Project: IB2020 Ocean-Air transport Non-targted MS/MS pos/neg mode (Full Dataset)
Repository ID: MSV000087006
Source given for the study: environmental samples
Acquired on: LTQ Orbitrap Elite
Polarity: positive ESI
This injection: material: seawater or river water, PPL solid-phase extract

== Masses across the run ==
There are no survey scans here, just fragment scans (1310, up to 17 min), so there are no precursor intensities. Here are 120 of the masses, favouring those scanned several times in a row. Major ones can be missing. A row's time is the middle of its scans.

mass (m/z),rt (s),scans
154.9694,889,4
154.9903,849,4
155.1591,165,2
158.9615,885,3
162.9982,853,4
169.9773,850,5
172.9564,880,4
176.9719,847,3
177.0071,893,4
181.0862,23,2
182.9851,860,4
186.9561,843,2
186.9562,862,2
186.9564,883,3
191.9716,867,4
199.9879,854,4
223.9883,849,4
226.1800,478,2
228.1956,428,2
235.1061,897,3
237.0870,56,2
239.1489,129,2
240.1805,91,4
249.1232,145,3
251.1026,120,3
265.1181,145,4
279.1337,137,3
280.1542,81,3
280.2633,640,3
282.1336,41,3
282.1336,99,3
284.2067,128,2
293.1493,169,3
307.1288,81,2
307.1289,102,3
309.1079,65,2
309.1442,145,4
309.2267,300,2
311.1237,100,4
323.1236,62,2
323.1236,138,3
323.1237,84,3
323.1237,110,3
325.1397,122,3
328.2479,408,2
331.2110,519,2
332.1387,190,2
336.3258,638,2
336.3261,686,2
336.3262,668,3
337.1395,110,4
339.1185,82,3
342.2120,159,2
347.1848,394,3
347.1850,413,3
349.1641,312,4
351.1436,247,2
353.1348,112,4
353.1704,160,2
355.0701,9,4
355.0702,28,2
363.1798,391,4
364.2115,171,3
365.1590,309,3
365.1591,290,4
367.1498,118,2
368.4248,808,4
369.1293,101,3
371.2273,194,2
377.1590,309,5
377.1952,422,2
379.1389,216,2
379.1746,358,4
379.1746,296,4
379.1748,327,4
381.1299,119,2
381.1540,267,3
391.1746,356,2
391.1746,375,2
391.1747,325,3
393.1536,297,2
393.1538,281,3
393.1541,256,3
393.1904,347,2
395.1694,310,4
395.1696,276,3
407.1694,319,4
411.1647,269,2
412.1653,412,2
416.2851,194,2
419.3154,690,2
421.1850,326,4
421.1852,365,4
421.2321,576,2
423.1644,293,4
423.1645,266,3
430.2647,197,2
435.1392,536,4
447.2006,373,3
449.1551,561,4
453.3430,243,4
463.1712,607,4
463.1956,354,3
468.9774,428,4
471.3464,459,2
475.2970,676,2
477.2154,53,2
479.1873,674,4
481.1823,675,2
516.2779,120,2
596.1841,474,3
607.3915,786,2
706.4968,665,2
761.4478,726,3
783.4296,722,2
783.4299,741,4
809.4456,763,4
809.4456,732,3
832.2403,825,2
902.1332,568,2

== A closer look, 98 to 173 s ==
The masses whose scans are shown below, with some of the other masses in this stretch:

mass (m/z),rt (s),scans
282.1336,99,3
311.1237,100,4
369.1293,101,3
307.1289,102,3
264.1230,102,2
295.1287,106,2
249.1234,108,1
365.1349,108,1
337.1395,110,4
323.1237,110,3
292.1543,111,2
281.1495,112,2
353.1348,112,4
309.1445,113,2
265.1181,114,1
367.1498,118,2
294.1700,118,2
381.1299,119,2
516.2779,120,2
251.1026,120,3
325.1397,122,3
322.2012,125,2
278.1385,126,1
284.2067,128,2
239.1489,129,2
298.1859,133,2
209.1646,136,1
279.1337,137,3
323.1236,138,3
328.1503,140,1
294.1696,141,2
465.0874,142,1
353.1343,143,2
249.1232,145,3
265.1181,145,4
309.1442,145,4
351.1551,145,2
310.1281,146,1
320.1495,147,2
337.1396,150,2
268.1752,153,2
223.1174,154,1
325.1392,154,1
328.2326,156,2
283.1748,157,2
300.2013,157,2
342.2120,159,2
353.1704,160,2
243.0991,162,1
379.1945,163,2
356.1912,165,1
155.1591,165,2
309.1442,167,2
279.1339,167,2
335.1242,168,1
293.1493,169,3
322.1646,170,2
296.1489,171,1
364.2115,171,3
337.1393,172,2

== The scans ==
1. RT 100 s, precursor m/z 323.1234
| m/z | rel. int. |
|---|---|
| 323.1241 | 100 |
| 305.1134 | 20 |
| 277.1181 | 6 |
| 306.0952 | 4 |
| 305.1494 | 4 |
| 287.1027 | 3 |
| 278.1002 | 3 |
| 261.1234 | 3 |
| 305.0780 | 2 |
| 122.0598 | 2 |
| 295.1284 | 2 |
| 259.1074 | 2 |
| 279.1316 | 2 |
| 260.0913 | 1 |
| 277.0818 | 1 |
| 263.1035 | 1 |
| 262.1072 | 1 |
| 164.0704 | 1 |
Ion formula C15H19N2O6+; adduct and structure open.

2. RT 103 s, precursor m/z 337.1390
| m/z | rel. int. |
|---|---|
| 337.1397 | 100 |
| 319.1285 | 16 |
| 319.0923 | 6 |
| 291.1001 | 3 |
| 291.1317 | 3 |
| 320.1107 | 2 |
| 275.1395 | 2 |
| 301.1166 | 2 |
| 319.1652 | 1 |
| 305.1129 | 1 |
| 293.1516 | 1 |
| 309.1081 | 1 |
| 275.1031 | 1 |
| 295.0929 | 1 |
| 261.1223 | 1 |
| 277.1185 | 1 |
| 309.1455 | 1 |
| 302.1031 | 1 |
Tentative composition C16H21N2O6+. A better scan would help confirm this. (p = 0.83).
Peak formulas, by exact mass: 261.1223 = C14H17N2O3+ (loss of C2H4O3); 301.1166 = C16H17N2O4+ (loss of 2 H2O); 305.1129 = C15H17N2O5+ (loss of CH4O); 309.1081 = C14H17N2O6+ (loss of C2H4); 319.1285 = C16H19N2O5+ (loss of H2O); 320.1107 = C16H18NO6+ (loss of NH3); 337.1397 = C16H21N2O6+ precursor

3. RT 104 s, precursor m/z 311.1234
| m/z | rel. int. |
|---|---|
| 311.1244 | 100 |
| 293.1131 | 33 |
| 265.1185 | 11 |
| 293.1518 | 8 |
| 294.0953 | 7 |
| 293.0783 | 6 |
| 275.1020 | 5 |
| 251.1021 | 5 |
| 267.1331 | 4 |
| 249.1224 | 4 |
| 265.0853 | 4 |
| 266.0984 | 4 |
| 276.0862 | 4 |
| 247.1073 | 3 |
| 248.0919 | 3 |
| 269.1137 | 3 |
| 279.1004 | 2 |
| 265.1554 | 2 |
Likely formula C14H18N2O6 ([M+H]+, ion C14H19N2O6+). (p = 0.77).
Peak formulas, by exact mass: 247.1073 = C13H15N2O3+ (loss of CH2O2 + H2O); 249.1224 = C13H17N2O3+ (loss of CH2O3); 251.1021 = C12H15N2O4+ (loss of C2H4O2); 267.1331 = C13H19N2O4+ (loss of CO2); 275.1020 = C14H15N2O4+ (loss of 2 H2O); 276.0862 = C14H14NO5+ (loss of H2O + NH3); 293.1131 = C14H17N2O5+ (loss of H2O); 294.0953 = C14H16NO6+ (loss of NH3); 311.1244 = C14H19N2O6+ precursor

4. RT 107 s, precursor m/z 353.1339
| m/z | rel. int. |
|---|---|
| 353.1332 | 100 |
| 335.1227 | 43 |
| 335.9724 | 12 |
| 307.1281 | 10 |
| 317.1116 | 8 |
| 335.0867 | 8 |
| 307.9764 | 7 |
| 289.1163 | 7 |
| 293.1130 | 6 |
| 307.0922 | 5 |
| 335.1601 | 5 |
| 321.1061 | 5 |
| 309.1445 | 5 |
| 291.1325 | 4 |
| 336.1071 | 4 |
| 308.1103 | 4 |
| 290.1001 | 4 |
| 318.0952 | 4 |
Tentative composition C16H21N2O7+. This spectrum alone may not be enough to confirm it. (p = 0.63).
Peak formulas, by exact mass: 289.1163 = C15H17N2O4+ (loss of CH2O2 + H2O); 291.1325 = C15H19N2O4+ (loss of CH2O3); 293.1130 = C14H17N2O5+ (loss of C2H4O2); 307.0922 = C14H15N2O6+ (loss of C2H6O); 307.1281 = C15H19N2O5+ (loss of CH2O2); 309.1445 = C15H21N2O5+ (loss of CO2); 317.1116 = C16H17N2O5+ (loss of 2 H2O); 318.0952 = C16H16NO6+ (loss of H2O + NH3); 321.1061 = C15H17N2O6+ (loss of CH4O); 335.1227 = C16H19N2O6+ (loss of H2O); 336.1071 = C16H18NO7+ (loss of NH3); 353.1332 = C16H21N2O7+ precursor

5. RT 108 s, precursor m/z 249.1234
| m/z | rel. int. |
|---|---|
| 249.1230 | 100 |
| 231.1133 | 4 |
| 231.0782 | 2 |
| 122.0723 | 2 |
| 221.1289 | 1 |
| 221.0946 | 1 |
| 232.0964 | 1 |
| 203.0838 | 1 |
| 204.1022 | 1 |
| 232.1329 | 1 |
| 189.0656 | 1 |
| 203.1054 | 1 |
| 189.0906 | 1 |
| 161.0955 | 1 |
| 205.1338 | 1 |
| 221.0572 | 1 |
Ion formula C13H17N2O3+; adduct and structure open. A better scan would help confirm this.

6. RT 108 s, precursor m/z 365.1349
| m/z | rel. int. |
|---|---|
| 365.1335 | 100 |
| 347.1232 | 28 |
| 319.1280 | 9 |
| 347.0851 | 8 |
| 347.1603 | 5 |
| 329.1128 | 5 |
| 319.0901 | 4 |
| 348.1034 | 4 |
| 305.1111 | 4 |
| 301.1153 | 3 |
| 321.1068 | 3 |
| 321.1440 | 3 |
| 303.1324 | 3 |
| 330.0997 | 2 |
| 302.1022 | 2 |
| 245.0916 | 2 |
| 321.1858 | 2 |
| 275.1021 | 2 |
Losses from the precursor: H2O to 347.1232, 2 H2O to 329.1128, CO2 to 321.1440, CH2O2 to 319.1280. Tentative formulas, best first: C17H21N2O7+ 0.68. Top candidate: [M+H]+ of C17H20N2O7. Assuming C17H21N2O7+: fragments: 347.1232 C17H19N2O6+, 329.1128 C17H17N2O5+, 321.1440 C16H21N2O5+, 321.1068 C15H17N2O6+, 319.1280 C16H19N2O5+, 319.0901 C15H15N2O6+, 305.1111 C15H17N2O5+, 303.1324 C16H19N2O4+, 302.1022 C16H16NO5+, 275.1021 C14H15N2O4+, 245.0916 C13H13N2O3+. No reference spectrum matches.

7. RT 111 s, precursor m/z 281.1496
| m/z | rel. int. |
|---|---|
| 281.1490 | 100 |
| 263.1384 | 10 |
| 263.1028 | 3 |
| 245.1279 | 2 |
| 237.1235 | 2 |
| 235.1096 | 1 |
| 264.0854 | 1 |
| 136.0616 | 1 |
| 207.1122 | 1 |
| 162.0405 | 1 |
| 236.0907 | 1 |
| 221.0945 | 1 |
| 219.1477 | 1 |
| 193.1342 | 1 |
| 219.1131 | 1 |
Tentative composition C14H21N2O4+. Another ion of the same compound would help confirm this. (p = 0.81).
Peak formulas, by exact mass: 207.1122 = C11H15N2O2+ (loss of C3H6O2); 219.1477 = C13H19N2O+ (loss of CH2O3); 236.0907 = C12H14NO4+ (loss of C2H7N); 245.1279 = C14H17N2O2+ (loss of 2 H2O); 263.1384 = C14H19N2O3+ (loss of H2O); 281.1490 = C14H21N2O4+ precursor

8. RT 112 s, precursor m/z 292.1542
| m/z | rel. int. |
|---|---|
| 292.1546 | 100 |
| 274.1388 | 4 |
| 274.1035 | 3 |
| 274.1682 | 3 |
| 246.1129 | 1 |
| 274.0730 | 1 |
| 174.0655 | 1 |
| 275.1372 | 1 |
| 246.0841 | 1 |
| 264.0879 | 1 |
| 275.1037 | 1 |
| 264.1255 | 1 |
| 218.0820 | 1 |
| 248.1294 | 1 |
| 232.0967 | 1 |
Tentative composition C16H22NO4+. A better scan would help confirm this.

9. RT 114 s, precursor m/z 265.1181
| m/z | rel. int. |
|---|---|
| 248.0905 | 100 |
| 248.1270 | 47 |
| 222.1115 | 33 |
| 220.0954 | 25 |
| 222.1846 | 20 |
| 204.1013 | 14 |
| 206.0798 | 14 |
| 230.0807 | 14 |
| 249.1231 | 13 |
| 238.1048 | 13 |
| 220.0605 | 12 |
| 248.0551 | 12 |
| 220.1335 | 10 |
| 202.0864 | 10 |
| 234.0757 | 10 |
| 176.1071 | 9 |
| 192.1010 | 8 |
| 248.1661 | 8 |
Tentative composition C13H17N2O4+. (p = 0.90).
Peak formulas, by exact mass: 176.1071 = C11H14NO+ (loss of C2H3NO3); 192.1010 = C11H14NO2+ (loss of C2H3NO2); 202.0864 = C12H12NO2+ (loss of CH5NO2); 204.1013 = C12H14NO2+ (loss of CH3NO2); 206.0798 = C11H12NO3+ (loss of C2H5NO); 220.0605 = C11H10NO4+ (loss of C2H7N); 220.0954 = C12H14NO3+ (loss of CH3NO); 222.1115 = C12H16NO3+ (loss of HNCO); 230.0807 = C13H12NO3+ (loss of H2O + NH3); 234.0757 = C12H12NO4+ (loss of CH5N); 248.0905 = C13H14NO4+ (loss of NH3)

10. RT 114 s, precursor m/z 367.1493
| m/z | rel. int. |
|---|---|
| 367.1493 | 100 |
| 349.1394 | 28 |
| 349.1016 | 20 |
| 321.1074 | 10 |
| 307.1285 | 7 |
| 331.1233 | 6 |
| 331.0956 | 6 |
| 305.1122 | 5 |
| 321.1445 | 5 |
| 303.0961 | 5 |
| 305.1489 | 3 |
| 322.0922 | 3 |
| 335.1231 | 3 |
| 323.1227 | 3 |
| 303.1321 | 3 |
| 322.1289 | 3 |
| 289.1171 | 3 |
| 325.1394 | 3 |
Tentative composition C17H23N2O7+. This spectrum alone may not be enough to confirm it. (p = 0.58).
Peak formulas, by exact mass: 289.1171 = C15H17N2O4+ (loss of C2H6O3); 303.0961 = C15H15N2O5+; 303.1321 = C16H19N2O4+ (loss of CH2O2 + H2O); 305.1122 = C15H17N2O5+ (loss of C2H6O2); 305.1489 = C16H21N2O4+ (loss of CH2O3); 307.1285 = C15H19N2O5+ (loss of C2H4O2); 321.1074 = C15H17N2O6+ (loss of C2H6O); 323.1227 = C15H19N2O6+ (loss of C2H4O); 325.1394 = C15H21N2O6+ (loss of C2H2O); 335.1231 = C16H19N2O6+ (loss of CH4O); 349.1394 = C17H21N2O6+ (loss of H2O); 367.1493 = C17H23N2O7+ precursor
Chance of each structure for C17H22N2O7 [M+H]+: Tryptophan 2-C-mannoside, NC(Cc1c(C2OC(CO)C(O)C(O)C2O)[nH]c2ccccc12)C(=O)O 0.32; O=C(O)C1Cc2c([nH]c3ccccc23)C(C(O)C(O)C(O)C(O)CO)N1 0.05; 1-beta-D-Glucopyranosyl-L-tryptophan, NC(Cc1cn(C2OC(CO)C(O)C(O)C2O)c2ccccc12)C(=O)O 0.03; none of these 0.60

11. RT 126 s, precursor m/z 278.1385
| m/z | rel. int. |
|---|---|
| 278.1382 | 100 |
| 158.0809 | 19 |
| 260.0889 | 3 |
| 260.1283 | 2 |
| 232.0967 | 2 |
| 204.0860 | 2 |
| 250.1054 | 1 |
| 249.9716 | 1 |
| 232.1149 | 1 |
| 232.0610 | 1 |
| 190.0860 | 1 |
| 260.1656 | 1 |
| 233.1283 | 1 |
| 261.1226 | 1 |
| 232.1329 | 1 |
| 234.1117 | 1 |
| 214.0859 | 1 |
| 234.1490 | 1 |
Tentative composition C15H20NO4+. (p = 0.85).
Peak formulas, by exact mass: 158.0809 = C7H12NO3+ (loss of C8H8O); 190.0860 = C11H12NO2+ (loss of C4H8O2); 232.0967 = C13H14NO3+ (loss of C2H6O); 278.1382 = C15H20NO4+ precursor

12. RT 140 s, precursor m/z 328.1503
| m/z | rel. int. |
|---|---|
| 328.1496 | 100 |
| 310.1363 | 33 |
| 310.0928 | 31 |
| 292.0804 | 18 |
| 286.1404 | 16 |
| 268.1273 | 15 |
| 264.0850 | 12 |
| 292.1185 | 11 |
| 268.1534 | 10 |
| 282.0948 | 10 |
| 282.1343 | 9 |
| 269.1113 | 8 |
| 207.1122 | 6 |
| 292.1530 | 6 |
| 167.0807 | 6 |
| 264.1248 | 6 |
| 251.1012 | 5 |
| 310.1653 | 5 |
Losses from the precursor: C2H4O2 to 268.1273. Low-mass fragments fit 167.0807 C8H11N2O2+. Formula: undetermined. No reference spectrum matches.

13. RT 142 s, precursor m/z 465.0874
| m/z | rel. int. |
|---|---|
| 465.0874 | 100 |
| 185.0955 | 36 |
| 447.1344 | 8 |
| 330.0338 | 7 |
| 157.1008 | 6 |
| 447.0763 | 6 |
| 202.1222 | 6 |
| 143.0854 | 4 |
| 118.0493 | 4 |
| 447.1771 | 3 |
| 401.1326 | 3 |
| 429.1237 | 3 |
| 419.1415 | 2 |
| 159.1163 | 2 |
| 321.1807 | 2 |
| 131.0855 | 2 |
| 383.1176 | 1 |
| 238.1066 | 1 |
Losses from the precursor: H2O to 447.0763. Low-mass fragments fit 159.1163 C12H15+, 157.1008 C12H13+, 143.0854 C11H11+, 131.0855 C10H11+, 118.0493 C4H8NO3+. Tentative formulas, best first: C18H17N4O11+ 0.25. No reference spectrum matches.

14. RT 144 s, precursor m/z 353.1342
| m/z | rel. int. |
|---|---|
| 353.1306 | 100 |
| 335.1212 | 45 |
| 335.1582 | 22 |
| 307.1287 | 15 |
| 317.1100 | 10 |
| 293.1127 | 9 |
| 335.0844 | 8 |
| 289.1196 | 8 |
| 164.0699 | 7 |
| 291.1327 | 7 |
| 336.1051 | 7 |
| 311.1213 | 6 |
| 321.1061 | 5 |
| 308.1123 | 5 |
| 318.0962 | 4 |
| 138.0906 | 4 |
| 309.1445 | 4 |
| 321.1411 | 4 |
Losses from the precursor: CH4O to 321.1061, CH3NO to 308.1123, CH2O2 to 307.1287, C2H4O2 to 293.1127. Low-mass fragments fit 138.0906 C8H12NO+. Formula: undetermined. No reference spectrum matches.

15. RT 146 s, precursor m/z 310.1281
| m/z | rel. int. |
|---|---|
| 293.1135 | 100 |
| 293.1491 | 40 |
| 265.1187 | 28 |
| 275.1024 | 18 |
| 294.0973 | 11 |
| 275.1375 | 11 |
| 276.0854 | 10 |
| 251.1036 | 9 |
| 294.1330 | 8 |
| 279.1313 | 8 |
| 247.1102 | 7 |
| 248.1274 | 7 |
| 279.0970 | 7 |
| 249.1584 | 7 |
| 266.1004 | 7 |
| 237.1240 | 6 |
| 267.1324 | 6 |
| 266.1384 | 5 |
Tentative composition C15H20NO6+. A better scan would help confirm this. Some main peaks are unassigned, so the spectrum may be mixed.

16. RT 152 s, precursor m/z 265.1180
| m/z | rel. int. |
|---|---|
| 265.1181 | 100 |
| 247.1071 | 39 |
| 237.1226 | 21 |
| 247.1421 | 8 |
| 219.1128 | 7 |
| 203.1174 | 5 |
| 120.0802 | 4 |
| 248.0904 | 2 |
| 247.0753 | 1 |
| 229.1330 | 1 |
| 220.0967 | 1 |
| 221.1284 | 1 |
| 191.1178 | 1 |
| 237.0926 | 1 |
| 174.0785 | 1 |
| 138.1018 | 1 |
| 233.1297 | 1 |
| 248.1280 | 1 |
Ion formula C13H17N2O4+; adduct and structure open. (p = 0.99).
Peak formulas, by exact mass: 120.0802 = C8H10N+ (loss of C5H7NO4); 203.1174 = C12H15N2O+ (loss of CH2O3); 219.1128 = C12H15N2O2+ (loss of CH2O2); 237.1226 = C12H17N2O3+ (loss of CO); 247.1071 = C13H15N2O3+ (loss of H2O); 248.0904 = C13H14NO4+ (loss of NH3); 265.1181 = C13H17N2O4+ precursor

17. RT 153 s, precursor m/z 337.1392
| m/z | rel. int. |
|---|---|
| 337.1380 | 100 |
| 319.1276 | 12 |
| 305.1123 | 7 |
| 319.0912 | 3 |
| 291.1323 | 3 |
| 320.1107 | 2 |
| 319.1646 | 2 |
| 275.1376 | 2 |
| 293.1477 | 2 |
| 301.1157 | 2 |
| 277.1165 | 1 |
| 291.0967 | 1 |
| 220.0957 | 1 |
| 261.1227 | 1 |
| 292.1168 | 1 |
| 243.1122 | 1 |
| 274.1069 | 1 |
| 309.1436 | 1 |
Tentative composition C16H21N2O6+. (p = 0.85).
Peak formulas, by exact mass: 220.0957 = C12H14NO3+ (loss of C4H7NO3); 243.1122 = C14H15N2O2+ (loss of C2H6O4); 261.1227 = C14H17N2O3+ (loss of C2H4O3); 274.1069 = C15H16NO4+ (loss of CH5NO2); 275.1376 = C15H19N2O3+ (loss of CH2O3); 277.1165 = C14H17N2O4+ (loss of C2H4O2); 291.0967 = C14H15N2O5+ (loss of C2H6O); 291.1323 = C15H19N2O4+ (loss of CH2O2); 292.1168 = C15H18NO5+ (loss of CH3NO); 293.1477 = C15H21N2O4+ (loss of CO2); 305.1123 = C15H17N2O5+ (loss of CH4O); 309.1436 = C15H21N2O5+ (loss of CO); 319.1276 = C16H19N2O5+ (loss of H2O); 320.1107 = C16H18NO6+ (loss of NH3); 337.1380 = C16H21N2O6+ precursor

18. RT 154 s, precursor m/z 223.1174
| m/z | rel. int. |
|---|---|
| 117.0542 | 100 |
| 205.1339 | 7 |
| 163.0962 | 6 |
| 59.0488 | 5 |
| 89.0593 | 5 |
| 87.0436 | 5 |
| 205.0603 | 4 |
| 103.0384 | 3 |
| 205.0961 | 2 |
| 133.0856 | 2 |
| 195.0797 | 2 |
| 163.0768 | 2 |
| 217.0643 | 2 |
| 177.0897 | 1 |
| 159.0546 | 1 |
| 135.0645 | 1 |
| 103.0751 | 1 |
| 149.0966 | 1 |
Likely formula C9H18O6 ([M+H]+, ion C9H19O6+). (p = 1.00). Likely class: Carboxylic acids and derivatives.
Peak formulas, by exact mass: 59.0488 = C3H7O+ (loss of C6H12O5); 87.0436 = C4H7O2+ (loss of C5H12O4); 89.0593 = C4H9O2+ (loss of C5H10O4); 117.0542 = C5H9O3+ (loss of C4H10O3); 163.0962 = C7H15O4+ (loss of C2H4O2)
Chance of each structure for C9H18O6 [M+H]+: methyl 2-[2-[2-(2-hydroxyethoxy)ethoxy]ethoxy]acetate, COC(=O)COCCOCCOCCO 0.22; 2-[2-(2-hydroxyethoxy)ethoxy]ethyl 2-methoxyacetate, COCC(=O)OCCOCCOCCO 0.12; none of these 0.66

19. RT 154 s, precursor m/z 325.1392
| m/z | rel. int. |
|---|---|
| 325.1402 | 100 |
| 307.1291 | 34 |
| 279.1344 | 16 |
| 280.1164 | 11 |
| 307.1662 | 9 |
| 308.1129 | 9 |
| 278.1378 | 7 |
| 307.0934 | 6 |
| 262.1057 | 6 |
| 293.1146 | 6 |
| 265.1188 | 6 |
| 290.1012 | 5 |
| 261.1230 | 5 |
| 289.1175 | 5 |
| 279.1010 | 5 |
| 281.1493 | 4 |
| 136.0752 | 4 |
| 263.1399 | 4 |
Losses from the precursor: NH3 to 308.1129, H2O + NH3 to 290.1012, CH3NO to 280.1164, CH2O2 + H2O to 261.1230. Low-mass fragments fit 136.0752 C8H10NO+. Formula: undetermined. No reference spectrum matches.

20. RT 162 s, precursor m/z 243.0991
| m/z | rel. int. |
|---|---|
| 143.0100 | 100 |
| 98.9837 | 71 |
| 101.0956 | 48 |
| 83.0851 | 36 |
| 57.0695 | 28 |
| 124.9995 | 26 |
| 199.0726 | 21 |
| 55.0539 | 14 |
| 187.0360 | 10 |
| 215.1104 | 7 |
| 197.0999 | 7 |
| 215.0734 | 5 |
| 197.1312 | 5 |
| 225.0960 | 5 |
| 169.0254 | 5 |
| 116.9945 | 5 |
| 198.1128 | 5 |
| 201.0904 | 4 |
Tentatively 2-butoxyethyl 2-hydroxyethyl hydrogen phosphate, CCCCOCCOP(=O)(O)OCCO (C8H19O6P, [M+H]+). (p = 0.68).
Peak formulas, by exact mass: 55.0539 = C4H7+; 57.0695 = C4H9+ (loss of C4H11O6P); 83.0851 = C6H11+; 98.9837 = H4O4P+ (loss of C8H16O2); 101.0956 = C6H13O+ (loss of C2H7O5P); 124.9995 = C2H6O4P+ (loss of C6H14O2); 143.0100 = C2H8O5P+ (loss of C6H12O); 169.0254 = C4H10O5P+ (loss of C4H10O); 187.0360 = C4H12O6P+ (loss of C4H8); 199.0726 = C6H16O5P+ (loss of C2H4O)
Chance of each structure for C8H19O6P [M+H]+: 2-butoxyethyl 2-hydroxyethyl hydrogen phosphate, CCCCOCCOP(=O)(O)OCCO 0.68; 2-(2-butoxyethoxy)ethyl dihydrogen phosphate, CCCCOCCOCCOP(=O)(O)O 0.05; none of these 0.27

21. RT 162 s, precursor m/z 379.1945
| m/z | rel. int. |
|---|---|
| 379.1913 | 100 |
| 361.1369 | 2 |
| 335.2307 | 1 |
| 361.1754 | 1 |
Ion formula C15H32NaO9+; adduct and structure open. Another ion of the same compound would help confirm this.

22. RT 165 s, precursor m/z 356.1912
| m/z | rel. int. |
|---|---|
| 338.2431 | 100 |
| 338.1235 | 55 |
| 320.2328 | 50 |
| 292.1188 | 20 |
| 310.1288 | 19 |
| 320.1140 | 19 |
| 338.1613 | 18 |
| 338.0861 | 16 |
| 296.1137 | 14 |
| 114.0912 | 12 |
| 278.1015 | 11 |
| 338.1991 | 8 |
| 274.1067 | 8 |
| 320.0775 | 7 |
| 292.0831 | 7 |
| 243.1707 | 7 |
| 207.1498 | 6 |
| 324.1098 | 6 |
Tentative composition C14H30NO9+. A better scan would help confirm this.

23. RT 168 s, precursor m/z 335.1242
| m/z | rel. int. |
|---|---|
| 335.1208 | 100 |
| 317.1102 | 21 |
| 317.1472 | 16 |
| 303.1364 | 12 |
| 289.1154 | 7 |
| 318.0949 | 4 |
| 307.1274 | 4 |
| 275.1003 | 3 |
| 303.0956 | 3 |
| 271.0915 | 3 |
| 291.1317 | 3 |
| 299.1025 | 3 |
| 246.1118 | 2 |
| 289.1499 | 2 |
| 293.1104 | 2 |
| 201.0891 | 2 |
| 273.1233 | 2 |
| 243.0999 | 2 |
Losses from the precursor: CO to 307.1274, 2 H2O to 299.1025. Formula: undetermined. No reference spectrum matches.

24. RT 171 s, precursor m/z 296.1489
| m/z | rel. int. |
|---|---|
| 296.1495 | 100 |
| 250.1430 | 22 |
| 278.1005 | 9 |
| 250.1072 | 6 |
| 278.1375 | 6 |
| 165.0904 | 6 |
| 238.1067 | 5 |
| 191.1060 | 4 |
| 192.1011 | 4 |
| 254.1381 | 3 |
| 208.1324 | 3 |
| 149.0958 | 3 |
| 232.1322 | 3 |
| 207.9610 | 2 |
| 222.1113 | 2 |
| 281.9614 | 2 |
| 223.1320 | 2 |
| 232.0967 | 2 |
Likely formula C15H21NO5 ([M+H]+, ion C15H22NO5+). (p = 0.93).
Peak formulas, by exact mass: 149.0958 = C10H13O+ (loss of C5H9NO4); 165.0904 = C10H13O2+ (loss of C5H9NO3); 191.1060 = C12H15O2+ (loss of C3H7NO3); 192.1011 = C11H14NO2+ (loss of C4H8O3); 208.1324 = C12H18NO2+ (loss of C3H4O3); 222.1113 = C12H16NO3+ (loss of C3H6O2); 223.1320 = C13H19O3+ (loss of C2H3NO2); 232.0967 = C13H14NO3+; 232.1322 = C14H18NO2+ (loss of CH2O2 + H2O); 238.1067 = C12H16NO4+ (loss of C3H6O); 250.1072 = C13H16NO4+ (loss of C2H6O); 250.1430 = C14H20NO3+ (loss of CH2O2); 254.1381 = C13H20NO4+ (loss of C2H2O); 278.1375 = C15H20NO4+ (loss of H2O); 296.1495 = C15H22NO5+ precursor

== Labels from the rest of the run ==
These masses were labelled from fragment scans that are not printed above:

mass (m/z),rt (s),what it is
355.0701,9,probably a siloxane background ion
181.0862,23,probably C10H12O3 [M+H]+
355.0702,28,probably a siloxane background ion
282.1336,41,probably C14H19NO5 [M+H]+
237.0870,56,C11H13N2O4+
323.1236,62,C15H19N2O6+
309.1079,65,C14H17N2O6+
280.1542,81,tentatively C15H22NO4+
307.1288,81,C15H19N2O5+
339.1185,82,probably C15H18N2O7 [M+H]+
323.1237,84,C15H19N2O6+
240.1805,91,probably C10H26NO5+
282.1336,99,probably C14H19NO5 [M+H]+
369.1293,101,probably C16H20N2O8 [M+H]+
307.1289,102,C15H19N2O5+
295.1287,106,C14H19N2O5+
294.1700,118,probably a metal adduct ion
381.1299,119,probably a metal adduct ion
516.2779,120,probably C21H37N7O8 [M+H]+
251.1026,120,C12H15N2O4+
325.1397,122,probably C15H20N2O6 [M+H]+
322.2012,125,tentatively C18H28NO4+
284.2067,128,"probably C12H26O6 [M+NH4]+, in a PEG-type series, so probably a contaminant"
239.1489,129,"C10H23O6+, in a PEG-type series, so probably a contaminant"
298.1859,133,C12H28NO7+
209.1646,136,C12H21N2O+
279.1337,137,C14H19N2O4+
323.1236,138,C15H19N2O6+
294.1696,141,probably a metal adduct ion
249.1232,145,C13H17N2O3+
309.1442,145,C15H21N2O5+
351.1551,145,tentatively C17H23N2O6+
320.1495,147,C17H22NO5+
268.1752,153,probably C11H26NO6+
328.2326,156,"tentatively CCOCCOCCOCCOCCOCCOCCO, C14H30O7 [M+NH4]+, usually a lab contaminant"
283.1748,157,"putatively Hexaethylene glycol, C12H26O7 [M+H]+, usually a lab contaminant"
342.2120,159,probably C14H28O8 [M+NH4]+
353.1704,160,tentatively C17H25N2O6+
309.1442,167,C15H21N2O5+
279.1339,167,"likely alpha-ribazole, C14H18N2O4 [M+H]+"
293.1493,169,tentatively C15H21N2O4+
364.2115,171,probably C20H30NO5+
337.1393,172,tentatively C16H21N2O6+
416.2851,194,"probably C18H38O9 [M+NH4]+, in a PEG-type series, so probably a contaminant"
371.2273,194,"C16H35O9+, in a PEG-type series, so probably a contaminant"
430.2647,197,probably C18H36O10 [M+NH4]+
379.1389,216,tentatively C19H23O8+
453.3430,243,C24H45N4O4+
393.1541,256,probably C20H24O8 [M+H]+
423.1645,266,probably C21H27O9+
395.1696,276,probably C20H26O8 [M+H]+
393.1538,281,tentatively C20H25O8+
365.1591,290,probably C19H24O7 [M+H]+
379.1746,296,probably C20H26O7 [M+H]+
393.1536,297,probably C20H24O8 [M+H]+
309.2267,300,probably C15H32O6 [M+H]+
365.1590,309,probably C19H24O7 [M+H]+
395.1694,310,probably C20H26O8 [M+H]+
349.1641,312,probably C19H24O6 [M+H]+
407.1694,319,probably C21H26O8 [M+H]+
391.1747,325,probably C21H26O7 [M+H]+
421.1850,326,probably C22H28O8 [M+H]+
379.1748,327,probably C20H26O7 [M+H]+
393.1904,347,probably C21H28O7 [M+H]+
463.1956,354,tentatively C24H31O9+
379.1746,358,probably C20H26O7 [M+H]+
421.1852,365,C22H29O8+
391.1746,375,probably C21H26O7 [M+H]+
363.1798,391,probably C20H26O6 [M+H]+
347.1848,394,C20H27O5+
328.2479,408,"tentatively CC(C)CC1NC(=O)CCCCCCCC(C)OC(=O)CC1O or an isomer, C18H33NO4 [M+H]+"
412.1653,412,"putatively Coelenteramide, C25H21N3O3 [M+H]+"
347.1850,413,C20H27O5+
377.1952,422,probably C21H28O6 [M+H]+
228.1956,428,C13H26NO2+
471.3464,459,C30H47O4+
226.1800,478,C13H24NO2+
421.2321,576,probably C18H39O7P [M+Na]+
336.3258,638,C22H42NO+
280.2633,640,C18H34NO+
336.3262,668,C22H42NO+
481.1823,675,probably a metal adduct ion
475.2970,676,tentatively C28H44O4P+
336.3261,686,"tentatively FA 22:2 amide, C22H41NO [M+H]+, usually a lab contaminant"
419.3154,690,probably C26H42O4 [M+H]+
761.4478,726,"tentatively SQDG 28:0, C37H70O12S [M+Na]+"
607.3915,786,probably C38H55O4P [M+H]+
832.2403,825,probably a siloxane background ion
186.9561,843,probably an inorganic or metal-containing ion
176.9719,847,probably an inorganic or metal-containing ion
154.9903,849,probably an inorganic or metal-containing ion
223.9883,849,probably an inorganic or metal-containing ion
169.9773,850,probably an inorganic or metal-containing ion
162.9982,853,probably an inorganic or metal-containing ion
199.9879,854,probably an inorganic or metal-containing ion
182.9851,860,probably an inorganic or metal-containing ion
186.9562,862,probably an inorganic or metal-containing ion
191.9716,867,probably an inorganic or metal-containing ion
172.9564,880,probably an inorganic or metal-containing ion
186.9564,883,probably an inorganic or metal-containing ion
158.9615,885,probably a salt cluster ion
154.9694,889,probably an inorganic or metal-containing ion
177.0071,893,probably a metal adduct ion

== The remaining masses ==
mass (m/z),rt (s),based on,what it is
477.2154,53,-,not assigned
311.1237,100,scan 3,probably C14H18N2O6 [M+H]+
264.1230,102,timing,probably [M+H-H2O]+ of the molecule that gives 282.1336 (C14H19NO5)
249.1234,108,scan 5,probably C13H17N2O3+
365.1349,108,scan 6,not assigned
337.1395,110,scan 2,tentatively C16H21N2O6+
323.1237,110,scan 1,probably C15H19N2O6+
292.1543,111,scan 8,tentatively C16H22NO4+
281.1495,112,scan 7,tentatively C14H21N2O4+
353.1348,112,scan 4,tentatively C16H21N2O7+
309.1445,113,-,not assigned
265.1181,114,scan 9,tentatively C13H17N2O4+
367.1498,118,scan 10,tentatively C17H23N2O7+
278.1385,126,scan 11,tentatively C15H20NO4+
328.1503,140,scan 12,not assigned
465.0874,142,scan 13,not assigned
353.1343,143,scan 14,not assigned
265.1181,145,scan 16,C13H17N2O4+
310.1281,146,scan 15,tentatively C15H20NO6+ (the spectrum may be mixed)
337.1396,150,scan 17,tentatively C16H21N2O6+
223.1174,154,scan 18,probably C9H18O6 [M+H]+
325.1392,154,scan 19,not assigned
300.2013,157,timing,"probably [M+NH4]+ of the molecule that gives 283.1748 (putatively Hexaethylene glycol), usually a lab contaminant"
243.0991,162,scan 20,"tentatively 2-butoxyethyl 2-hydroxyethyl hydrogen phosphate, C8H19O6P [M+H]+, usually a lab contaminant"
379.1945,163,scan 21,probably C15H32NaO9+
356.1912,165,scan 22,tentatively C14H30NO9+
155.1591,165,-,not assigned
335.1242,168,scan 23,not assigned
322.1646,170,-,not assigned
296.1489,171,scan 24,probably C15H21NO5 [M+H]+
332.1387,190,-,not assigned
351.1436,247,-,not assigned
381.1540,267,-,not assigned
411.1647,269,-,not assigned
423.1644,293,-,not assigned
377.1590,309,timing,probably [M+H-H2O]+ of the molecule that gives 395.1694 (C20H26O8)
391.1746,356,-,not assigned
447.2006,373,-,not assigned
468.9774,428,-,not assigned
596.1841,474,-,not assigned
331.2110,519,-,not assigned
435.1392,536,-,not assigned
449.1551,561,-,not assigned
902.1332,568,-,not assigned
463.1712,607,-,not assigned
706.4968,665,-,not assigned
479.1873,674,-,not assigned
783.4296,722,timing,probably [M+2Na-H]+ of the molecule that gives 761.4478 (tentatively SQDG 28:0)
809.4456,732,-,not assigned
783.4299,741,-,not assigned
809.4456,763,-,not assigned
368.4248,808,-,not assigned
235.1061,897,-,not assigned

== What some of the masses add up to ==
- At 99 s, 2 masses probably come from one molecule, C14H19NO5: 282.1336 [M+H]+ and 264.1230 [M+H-H2O]+.
- At 157 s, 2 masses probably come from one molecule, putatively Hexaethylene glycol (C12H26O7), usually a lab contaminant: 283.1748 [M+H]+ and 300.2013 [M+NH4]+.
- At 310 s, 2 masses probably come from one molecule, C20H26O8: 395.1694 [M+H]+ and 377.1590 [M+H-H2O]+.
- At 726 s, 2 masses probably come from one molecule, tentatively SQDG 28:0 (C37H70O12S): 761.4478 [M+Na]+ and 783.4296 [M+2Na-H]+.